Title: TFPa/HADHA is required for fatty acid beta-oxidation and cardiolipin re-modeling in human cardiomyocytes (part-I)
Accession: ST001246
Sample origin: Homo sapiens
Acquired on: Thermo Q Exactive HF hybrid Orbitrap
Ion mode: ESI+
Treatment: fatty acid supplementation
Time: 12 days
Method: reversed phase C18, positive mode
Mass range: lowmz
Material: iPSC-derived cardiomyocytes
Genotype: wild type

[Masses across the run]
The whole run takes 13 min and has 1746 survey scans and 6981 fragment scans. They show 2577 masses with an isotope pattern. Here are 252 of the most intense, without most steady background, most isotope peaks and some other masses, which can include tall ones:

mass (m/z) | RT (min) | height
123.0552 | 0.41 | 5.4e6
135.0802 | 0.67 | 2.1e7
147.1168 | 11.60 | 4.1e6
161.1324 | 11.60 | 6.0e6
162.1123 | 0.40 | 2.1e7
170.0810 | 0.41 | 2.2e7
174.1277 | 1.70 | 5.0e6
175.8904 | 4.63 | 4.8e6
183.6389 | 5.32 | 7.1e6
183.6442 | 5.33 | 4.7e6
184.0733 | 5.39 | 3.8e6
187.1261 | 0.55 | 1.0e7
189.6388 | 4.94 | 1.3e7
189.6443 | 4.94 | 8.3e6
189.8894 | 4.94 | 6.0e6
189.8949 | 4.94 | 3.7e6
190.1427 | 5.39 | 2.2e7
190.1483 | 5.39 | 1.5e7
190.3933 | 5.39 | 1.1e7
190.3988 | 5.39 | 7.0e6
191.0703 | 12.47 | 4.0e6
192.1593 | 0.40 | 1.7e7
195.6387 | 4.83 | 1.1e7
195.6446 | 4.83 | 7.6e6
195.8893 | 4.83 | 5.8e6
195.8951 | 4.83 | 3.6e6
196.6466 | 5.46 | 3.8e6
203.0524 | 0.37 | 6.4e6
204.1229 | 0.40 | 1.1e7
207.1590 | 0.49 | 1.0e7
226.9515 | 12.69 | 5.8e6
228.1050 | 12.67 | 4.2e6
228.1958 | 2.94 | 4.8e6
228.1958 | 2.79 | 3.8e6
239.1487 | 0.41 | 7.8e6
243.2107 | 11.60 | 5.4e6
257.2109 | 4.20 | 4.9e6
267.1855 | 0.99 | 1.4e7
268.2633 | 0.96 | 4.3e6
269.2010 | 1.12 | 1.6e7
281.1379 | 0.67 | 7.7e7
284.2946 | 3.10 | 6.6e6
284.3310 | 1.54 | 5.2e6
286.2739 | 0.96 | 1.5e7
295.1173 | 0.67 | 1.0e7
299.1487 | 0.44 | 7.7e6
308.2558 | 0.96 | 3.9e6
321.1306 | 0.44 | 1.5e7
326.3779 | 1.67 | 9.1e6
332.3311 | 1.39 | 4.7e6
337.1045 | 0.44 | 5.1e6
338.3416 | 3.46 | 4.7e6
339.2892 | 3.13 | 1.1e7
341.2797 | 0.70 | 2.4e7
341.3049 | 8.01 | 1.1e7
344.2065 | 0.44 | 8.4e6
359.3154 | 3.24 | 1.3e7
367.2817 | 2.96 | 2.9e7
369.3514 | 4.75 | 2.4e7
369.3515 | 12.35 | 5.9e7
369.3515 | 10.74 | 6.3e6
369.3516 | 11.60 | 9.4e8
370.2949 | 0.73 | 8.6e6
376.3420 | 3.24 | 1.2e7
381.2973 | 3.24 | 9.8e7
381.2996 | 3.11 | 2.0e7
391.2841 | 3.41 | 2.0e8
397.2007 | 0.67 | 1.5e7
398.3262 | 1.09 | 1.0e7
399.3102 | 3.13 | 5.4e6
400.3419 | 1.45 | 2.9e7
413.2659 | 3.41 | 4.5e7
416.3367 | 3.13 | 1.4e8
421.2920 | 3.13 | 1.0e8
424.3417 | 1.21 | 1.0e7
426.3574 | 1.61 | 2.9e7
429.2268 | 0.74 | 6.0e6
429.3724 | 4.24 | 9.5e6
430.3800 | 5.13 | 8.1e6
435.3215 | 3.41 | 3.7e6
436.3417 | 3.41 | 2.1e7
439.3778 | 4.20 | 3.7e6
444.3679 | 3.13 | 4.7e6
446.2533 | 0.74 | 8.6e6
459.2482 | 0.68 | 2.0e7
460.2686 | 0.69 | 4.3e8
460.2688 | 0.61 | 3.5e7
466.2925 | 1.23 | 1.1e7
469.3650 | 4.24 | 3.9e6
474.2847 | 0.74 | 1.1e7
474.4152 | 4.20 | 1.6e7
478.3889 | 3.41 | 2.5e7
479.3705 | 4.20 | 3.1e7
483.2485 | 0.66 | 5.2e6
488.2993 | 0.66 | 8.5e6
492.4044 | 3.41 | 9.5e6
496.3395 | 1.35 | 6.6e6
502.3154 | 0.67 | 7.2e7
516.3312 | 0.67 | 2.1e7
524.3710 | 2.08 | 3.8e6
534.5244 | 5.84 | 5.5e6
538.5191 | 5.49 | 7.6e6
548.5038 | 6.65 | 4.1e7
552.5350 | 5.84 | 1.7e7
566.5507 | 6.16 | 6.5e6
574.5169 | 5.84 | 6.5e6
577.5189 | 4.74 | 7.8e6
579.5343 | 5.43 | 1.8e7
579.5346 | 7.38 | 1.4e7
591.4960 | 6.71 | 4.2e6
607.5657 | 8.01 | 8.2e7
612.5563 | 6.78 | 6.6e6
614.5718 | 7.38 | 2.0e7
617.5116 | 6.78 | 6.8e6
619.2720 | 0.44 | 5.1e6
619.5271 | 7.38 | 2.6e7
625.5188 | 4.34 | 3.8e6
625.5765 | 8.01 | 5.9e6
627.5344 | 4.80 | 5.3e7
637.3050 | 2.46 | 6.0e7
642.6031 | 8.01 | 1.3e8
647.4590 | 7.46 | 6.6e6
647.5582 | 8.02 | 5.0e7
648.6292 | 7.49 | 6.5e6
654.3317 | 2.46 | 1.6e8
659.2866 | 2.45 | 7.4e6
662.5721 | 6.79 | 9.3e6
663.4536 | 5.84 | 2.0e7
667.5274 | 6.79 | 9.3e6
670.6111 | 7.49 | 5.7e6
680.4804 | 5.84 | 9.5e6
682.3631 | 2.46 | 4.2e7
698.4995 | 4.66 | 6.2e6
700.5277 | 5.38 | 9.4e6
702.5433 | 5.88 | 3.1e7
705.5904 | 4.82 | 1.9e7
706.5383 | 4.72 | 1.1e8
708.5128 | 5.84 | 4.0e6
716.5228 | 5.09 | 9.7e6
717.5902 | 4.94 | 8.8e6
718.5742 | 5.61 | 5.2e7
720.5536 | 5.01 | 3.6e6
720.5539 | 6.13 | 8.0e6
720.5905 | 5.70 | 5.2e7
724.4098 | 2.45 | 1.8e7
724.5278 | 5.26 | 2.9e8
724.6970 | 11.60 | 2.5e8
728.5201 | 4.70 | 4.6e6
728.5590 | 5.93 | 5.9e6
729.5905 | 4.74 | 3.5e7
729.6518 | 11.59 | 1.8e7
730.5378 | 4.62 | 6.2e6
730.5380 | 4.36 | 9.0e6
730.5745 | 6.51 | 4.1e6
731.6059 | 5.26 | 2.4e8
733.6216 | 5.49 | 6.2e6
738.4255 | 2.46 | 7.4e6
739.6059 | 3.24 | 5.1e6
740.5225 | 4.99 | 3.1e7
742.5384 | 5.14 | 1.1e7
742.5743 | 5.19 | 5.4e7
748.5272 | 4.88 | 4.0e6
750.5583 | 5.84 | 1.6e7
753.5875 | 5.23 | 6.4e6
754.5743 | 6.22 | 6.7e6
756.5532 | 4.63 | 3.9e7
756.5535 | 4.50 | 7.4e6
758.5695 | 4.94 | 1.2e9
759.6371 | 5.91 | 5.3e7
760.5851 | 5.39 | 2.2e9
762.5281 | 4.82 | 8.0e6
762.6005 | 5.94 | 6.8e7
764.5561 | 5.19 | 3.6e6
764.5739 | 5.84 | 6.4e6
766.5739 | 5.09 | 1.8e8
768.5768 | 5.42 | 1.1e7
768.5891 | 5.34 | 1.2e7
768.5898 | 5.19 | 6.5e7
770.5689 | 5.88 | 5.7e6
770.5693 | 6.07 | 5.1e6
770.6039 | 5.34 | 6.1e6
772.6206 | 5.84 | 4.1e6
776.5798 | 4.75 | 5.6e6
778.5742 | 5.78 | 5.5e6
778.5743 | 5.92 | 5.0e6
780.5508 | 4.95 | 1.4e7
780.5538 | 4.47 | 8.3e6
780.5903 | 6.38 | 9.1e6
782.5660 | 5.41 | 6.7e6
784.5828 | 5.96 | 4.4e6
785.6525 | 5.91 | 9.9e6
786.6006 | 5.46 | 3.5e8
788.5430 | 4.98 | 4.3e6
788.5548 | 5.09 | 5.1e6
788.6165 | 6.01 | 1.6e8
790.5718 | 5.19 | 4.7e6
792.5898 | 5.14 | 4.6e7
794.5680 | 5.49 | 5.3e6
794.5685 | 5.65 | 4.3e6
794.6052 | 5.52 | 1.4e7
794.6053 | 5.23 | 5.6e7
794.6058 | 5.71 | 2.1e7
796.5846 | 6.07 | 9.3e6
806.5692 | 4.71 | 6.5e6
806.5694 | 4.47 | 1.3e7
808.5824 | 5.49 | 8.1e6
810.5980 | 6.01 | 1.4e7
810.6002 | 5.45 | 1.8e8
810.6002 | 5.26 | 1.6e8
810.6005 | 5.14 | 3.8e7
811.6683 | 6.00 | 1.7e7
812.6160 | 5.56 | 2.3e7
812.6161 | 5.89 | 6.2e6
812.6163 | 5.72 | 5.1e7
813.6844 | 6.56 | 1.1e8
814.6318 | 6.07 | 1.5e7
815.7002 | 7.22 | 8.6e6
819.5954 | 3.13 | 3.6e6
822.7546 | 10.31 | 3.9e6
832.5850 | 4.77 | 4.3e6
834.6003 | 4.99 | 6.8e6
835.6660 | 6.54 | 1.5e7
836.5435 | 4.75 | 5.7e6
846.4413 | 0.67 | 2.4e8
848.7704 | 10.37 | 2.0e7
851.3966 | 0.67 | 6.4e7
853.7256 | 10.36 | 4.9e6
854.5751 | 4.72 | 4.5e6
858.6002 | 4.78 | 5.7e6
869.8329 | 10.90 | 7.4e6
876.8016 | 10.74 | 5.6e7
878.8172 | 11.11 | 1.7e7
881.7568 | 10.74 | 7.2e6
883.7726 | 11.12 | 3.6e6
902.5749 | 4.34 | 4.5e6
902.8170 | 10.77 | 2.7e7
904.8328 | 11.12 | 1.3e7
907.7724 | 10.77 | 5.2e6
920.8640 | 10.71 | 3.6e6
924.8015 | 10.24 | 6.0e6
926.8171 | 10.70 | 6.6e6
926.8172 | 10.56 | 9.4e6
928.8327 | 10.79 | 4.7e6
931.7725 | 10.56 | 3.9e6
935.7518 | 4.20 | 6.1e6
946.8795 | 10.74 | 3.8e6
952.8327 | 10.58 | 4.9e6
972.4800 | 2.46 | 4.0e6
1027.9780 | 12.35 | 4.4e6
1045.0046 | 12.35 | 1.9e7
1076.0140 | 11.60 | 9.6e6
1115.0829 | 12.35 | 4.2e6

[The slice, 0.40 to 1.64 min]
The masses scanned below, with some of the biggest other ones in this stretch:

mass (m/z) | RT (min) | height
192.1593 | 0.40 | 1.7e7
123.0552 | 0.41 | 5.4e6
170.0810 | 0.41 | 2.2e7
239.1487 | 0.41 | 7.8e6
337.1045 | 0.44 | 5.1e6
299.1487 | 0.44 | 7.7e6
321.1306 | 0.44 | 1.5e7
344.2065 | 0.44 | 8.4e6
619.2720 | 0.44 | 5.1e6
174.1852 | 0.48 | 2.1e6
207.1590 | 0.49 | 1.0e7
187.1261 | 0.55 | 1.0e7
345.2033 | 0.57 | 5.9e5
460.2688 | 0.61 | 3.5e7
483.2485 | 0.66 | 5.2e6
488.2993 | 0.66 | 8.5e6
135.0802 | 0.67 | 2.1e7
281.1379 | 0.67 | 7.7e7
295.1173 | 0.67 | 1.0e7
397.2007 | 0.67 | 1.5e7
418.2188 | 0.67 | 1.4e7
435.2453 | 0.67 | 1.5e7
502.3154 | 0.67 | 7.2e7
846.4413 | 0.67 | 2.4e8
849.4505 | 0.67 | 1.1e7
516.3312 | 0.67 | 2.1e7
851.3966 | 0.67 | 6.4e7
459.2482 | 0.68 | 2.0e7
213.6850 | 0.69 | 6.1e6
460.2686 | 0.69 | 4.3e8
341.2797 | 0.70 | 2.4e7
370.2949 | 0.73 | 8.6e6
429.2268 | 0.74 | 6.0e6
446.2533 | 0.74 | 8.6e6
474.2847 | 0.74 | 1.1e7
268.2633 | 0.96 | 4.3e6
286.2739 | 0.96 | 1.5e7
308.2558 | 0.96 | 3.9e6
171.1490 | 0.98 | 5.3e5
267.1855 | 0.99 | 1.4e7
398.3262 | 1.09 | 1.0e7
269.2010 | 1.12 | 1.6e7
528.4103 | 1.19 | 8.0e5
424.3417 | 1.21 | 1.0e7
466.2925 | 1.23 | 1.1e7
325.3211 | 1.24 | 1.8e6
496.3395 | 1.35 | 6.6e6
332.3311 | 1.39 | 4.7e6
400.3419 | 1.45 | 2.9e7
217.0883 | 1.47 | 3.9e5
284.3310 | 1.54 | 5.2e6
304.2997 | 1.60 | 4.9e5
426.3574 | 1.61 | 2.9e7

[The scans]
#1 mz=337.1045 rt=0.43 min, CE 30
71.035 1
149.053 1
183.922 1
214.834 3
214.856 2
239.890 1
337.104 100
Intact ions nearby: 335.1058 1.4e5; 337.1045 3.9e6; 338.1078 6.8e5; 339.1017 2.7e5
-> Composition C15H22KO6+; not identified further. This ion alone may not settle the call.

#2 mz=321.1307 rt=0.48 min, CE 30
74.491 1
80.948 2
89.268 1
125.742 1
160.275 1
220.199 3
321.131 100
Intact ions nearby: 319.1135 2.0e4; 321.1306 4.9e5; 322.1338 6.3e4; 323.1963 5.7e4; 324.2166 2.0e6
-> Elutes with scan 1, and the two masses fit one molecule, C15H22O6, as [M+K]+ there and [M+Na]+ here. The ion is then C15H22NaO6+.

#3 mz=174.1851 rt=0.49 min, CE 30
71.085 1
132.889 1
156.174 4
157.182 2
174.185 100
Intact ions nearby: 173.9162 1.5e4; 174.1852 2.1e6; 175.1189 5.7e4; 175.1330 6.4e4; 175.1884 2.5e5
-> C10H24NO+; most likely C10H23NO as [M+H]+. No structure assigned. Confidence 0.79.
Peak assignments:
  m/z 174.185 C10H24NO+ precursor
  m/z 156.174 C10H22N+ loss of H2O
  m/z 71.085 C5H11+ loss of C5H13NO

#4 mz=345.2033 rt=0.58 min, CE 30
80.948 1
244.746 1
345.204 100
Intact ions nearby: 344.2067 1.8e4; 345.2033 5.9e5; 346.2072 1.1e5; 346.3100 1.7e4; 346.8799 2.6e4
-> Composition C19H30NaO4+; not identified further. This ion alone may not settle the call.

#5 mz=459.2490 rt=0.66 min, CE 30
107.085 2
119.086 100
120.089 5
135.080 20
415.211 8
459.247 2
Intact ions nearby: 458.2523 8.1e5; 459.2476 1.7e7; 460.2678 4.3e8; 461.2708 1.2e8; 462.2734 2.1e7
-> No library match. Formula: undetermined. By mass alone: 135.080 C9H11O+, 119.086 C9H11+.

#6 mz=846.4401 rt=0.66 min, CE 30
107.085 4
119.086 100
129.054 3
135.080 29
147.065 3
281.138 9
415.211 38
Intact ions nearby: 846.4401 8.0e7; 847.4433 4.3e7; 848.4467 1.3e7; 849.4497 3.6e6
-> C48H64NO12+; most likely C24H30O6 as [2M+NH4]+. No structure assigned. This ion alone may not settle the call. Confidence 0.89.
Peak assignments:
  m/z 415.211 C24H31O6+
  m/z 281.138 C15H21O5+
  m/z 135.080 C9H11O+
  m/z 119.086 C9H11+
  m/z 107.085 C8H11+

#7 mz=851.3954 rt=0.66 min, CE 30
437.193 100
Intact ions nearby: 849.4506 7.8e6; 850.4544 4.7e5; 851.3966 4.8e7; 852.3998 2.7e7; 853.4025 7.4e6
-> Elutes with scan 6, and together they fit one molecule, C24H30O6, as [2M+NH4]+ there and [2M+Na]+ here. The ion is then C48H60NaO12+.
Peak assignments:
  m/z 437.193 C24H30NaO6+

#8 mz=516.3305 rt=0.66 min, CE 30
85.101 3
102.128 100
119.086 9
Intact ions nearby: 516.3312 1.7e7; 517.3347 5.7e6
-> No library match. Candidate ion formulas, none certain: C30H46NO6+ 0.24. By mass alone: 119.086 C9H11+, 102.128 C6H16N+.

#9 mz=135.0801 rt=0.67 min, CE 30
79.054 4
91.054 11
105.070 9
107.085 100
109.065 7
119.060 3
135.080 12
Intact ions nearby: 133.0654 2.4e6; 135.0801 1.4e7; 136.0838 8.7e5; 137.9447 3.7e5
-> Comes out with scan 6, which has this ion among its fragments, so it may be a piece broken off in the ion source. Going by this scan only: C9H11O+; most likely C9H10O as [M+H]+. No structure assigned. Confidence 0.88. Likely class: Benzene and substituted derivatives.
Candidates for C9H10O [M+H]+, with the chance of each:
  3,4-Dimethylbenzaldehyde, Cc1ccc(C=O)cc1C: 0.15
  2,4-Dimethylbenzaldehyde, Cc1ccc(C=O)c(C)c1: 0.07
  3,5-Dimethylbenzaldehyde, Cc1cc(C)cc(C=O)c1: 0.04
  not listed: 0.74
Peak assignments:
  m/z 135.080 C9H11O+ precursor
  m/z 109.065 C7H9O+ loss of C2H2
  m/z 107.085 C8H11+ loss of CO
  m/z 105.070 C8H9+ loss of CH2O
  m/z 91.054 C7H7+ loss of C2H4O

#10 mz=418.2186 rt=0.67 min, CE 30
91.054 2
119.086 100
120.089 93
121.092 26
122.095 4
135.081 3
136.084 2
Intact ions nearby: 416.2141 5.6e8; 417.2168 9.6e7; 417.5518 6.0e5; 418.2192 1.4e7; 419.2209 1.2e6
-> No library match. Candidate ion formulas, none certain: C18H32N3O8+ 0.75. Top candidate: [M+H]+ of C18H31N3O8. By mass alone: 119.086 C9H11+.

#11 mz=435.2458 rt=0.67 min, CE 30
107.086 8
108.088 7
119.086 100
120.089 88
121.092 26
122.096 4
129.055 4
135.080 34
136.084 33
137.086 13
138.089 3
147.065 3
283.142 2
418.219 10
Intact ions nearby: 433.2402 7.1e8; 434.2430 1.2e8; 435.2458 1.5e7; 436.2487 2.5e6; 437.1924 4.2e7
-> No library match. Candidate ion formulas, none certain: C18H35N4O8+ 0.09. By mass alone: 135.080 C9H11O+, 119.086 C9H11+, 107.086 C8H11+.

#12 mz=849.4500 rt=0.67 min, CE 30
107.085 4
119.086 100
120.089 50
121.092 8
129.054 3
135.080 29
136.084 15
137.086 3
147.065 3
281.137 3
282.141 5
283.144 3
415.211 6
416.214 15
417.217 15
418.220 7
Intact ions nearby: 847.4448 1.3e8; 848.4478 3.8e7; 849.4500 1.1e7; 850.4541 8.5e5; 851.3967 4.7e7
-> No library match. Formula: undetermined. By mass alone: 135.080 C9H11O+, 119.086 C9H11+.

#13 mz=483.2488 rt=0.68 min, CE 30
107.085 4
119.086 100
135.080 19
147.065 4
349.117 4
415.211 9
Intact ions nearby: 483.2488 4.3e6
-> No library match. Formula: undetermined. By mass alone: 135.080 C9H11O+, 119.086 C9H11+.

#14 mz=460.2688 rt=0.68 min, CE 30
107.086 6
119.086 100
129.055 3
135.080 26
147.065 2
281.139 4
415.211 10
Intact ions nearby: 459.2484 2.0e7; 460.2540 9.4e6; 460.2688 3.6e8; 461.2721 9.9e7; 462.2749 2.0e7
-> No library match. Candidate ion formulas, none certain: C26H38NO6+ 0.85. Under C26H38NO6+: peaks explained: 415.211 C24H31O6+, 135.080 C9H11O+, 119.086 C9H11+, 107.086 C8H11+.

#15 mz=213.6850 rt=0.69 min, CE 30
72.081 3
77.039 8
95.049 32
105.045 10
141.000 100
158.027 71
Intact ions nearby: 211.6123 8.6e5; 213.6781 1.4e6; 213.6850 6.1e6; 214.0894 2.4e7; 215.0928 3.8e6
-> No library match. Formula: undetermined. The spectrum may be mixed.

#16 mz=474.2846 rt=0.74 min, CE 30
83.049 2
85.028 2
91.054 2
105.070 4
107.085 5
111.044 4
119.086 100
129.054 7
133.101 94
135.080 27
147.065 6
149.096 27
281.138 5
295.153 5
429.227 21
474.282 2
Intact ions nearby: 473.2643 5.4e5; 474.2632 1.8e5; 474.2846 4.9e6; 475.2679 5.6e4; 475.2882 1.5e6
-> Ion formula probably C27H40NO6+. Confidence 0.81.
Peak assignments:
  m/z 474.282 C27H40NO6+ precursor
  m/z 429.227 C25H33O6+ loss of C2H7N
  m/z 295.153 C16H23O5+ loss of C11H17NO
  m/z 281.138 C15H21O5+ loss of C12H19NO
  m/z 149.096 C10H13O+
  m/z 147.065 C6H11O4+
  m/z 135.080 C9H11O+
  m/z 133.101 C10H13+
  m/z 129.054 C6H9O3+
  m/z 119.086 C9H11+
  m/z 107.085 C8H11+

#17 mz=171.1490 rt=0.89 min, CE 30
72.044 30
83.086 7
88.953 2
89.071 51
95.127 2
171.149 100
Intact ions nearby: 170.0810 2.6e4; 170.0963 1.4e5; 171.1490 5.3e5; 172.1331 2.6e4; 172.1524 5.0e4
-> C9H19N2O+; most likely C9H18N2O as [M+H]+. No structure assigned. Confidence 0.90.
Candidates for C9H18N2O [M+H]+, with the chance of each:
  3-Cyclohexyl-1,1-dimethylurea, CN(C)C(=O)NC1CCCCC1: 0.23
  not listed: 0.77
Peak assignments:
  m/z 171.149 C9H19N2O+ precursor
  m/z 89.071 C3H9N2O+ loss of C6H10
  m/z 83.086 C6H11+ loss of C3H8N2O
  m/z 72.044 C3H6NO+ loss of C6H13N

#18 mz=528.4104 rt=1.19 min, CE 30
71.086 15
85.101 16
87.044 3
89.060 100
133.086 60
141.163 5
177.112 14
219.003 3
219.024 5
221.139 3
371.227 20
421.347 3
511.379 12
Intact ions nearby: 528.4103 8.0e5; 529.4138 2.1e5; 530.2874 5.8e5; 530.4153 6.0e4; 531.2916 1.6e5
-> Tentatively CCCCCCCCCCOCCOCCOCCOCCOCCOCCOCCOCCO or a related isomer (C26H54O9, [M+NH4]+). Confidence 0.69. Likely class: Organooxygen compounds.
Peak assignments:
  m/z 371.227 C16H35O9+ loss of C10H23N
  m/z 177.112 C8H17O4+
  m/z 141.163 C10H21+
  m/z 133.086 C6H13O3+
  m/z 89.060 C4H9O2+
  m/z 85.101 C6H13+
  m/z 71.086 C5H11+

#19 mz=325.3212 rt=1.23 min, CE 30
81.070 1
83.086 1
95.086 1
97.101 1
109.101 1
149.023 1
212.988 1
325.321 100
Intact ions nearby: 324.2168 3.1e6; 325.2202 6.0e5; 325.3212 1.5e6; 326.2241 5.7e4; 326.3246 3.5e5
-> Ion formula probably C20H41N2O+. This ion alone may not settle the call. Confidence 0.76.
Peak assignments:
  m/z 325.321 C20H41N2O+ precursor
  m/z 109.101 C8H13+
  m/z 97.101 C7H13+
  m/z 95.086 C7H11+
  m/z 83.086 C6H11+
  m/z 81.070 C6H9+

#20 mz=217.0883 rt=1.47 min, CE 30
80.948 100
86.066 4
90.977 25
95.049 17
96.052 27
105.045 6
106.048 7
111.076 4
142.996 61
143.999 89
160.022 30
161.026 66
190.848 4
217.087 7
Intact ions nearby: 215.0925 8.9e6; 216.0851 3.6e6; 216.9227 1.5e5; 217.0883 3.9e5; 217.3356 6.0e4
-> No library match. Formula: undetermined. Losses from the precursor: C4H8 to 161.026. By mass alone: 95.049 C6H7O+.

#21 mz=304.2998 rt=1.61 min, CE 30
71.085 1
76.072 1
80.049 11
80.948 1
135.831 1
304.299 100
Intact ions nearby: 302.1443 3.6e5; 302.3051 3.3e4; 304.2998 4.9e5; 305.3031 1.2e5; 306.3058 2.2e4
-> [M]+ of C21H38N; probably Cetylpyridinium, CCCCCCCCCCCCCCCC[n+]1ccccc1 or a near isomer. Confidence 0.73. Likely class: Pyridines and derivatives.
Peak assignments:
  m/z 304.299 C21H38N+ precursor
  m/z 80.049 C5H6N+
  m/z 71.085 C5H11+

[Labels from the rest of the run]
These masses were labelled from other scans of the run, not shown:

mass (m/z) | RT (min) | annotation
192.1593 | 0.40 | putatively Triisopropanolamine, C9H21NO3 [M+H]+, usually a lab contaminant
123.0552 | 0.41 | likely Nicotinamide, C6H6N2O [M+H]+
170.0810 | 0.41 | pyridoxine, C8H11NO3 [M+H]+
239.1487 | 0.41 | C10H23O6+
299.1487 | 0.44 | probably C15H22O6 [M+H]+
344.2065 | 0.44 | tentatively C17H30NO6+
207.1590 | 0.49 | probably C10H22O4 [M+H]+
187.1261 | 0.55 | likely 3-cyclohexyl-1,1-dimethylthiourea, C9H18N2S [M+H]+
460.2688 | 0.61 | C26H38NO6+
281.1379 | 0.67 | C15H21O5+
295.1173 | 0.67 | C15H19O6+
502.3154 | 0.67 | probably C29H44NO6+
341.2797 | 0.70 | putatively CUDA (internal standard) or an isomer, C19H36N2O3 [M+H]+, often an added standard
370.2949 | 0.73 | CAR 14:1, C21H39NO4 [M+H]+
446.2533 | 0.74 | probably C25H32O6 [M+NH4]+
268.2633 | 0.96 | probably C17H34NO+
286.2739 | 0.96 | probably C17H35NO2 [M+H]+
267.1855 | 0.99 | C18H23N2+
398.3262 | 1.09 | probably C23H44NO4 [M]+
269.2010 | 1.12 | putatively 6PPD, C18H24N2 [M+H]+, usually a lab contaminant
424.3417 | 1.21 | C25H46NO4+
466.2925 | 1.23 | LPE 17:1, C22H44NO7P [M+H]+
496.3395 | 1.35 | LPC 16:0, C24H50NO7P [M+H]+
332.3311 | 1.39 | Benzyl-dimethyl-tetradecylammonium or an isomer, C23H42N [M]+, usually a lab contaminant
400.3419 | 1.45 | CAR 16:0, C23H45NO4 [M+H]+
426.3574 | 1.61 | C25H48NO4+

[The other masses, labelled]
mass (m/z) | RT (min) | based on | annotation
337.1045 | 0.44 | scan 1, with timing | probably [M+K]+ of the molecule that gives 299.1487 (C15H22O6)
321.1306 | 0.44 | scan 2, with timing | probably [M+Na]+ of the molecule that gives 299.1487 (C15H22O6)
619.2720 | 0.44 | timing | probably [2M+Na]+ of the molecule that gives 299.1487 (C15H22O6)
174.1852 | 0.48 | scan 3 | probably C10H23NO [M+H]+
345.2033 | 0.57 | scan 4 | probably C19H30NaO4+
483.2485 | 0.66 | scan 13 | not assigned
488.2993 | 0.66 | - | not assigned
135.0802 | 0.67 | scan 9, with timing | C9H11O+, probably an in-source fragment of the molecule that gives 846.4413 (C24H30O6)
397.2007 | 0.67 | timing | probably [M+H-H2O]+ of the molecule that gives 846.4413 (C24H30O6)
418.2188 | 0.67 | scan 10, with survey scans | probably an isotope peak of 415.2108
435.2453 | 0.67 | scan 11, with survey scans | probably an isotope peak of 432.2375
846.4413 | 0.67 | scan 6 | probably C24H30O6 [2M+NH4]+
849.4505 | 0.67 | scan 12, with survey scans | probably an isotope peak of 846.4413
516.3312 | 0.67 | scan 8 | not assigned
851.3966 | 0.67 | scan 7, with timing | probably [2M+Na]+ of the molecule that gives 846.4413 (C24H30O6)
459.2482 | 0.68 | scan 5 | not assigned
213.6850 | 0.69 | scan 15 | not assigned
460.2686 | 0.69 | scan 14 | not assigned
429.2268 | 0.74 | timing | probably [M+H]+ of the molecule that gives 446.2533 (C25H32O6)
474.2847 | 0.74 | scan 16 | tentatively C27H40NO6+
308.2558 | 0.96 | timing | probably [M+Na]+ of the molecule that gives 286.2739 (C17H35NO2)
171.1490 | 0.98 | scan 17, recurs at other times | probably C9H18N2O [M+H]+ (perhaps background, or a peak's tail)
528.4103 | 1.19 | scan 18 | tentatively CCCCCCCCCCOCCOCCOCCOCCOCCOCCOCCOCCO or an isomer, C26H54O9 [M+NH4]+, usually a lab contaminant
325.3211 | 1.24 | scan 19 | tentatively C20H41N2O+
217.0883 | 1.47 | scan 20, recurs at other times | not assigned (perhaps background, or a peak's tail)
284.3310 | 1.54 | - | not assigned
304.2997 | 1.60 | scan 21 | likely Cetylpyridinium or an isomer, C21H38N [M]+, usually a lab contaminant

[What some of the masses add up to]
- At 0.44 min, 4 masses probably come from one molecule, C15H22O6: 299.1487 [M+H]+, 321.1306 [M+Na]+, 337.1045 [M+K]+ and 619.2720 [2M+Na]+.
- At 0.67 min, 4 masses probably come from one molecule, C24H30O6: 846.4413 [2M+NH4]+, 397.2007 [M+H-H2O]+, 851.3966 [2M+Na]+ and 135.0802 fragment.
- At 0.74 min, 2 masses probably come from one molecule, C25H32O6: 446.2533 [M+NH4]+ and 429.2268 [M+H]+.
- At 0.96 min, 2 masses probably come from one molecule, C17H35NO2: 286.2739 [M+H]+ and 308.2558 [M+Na]+.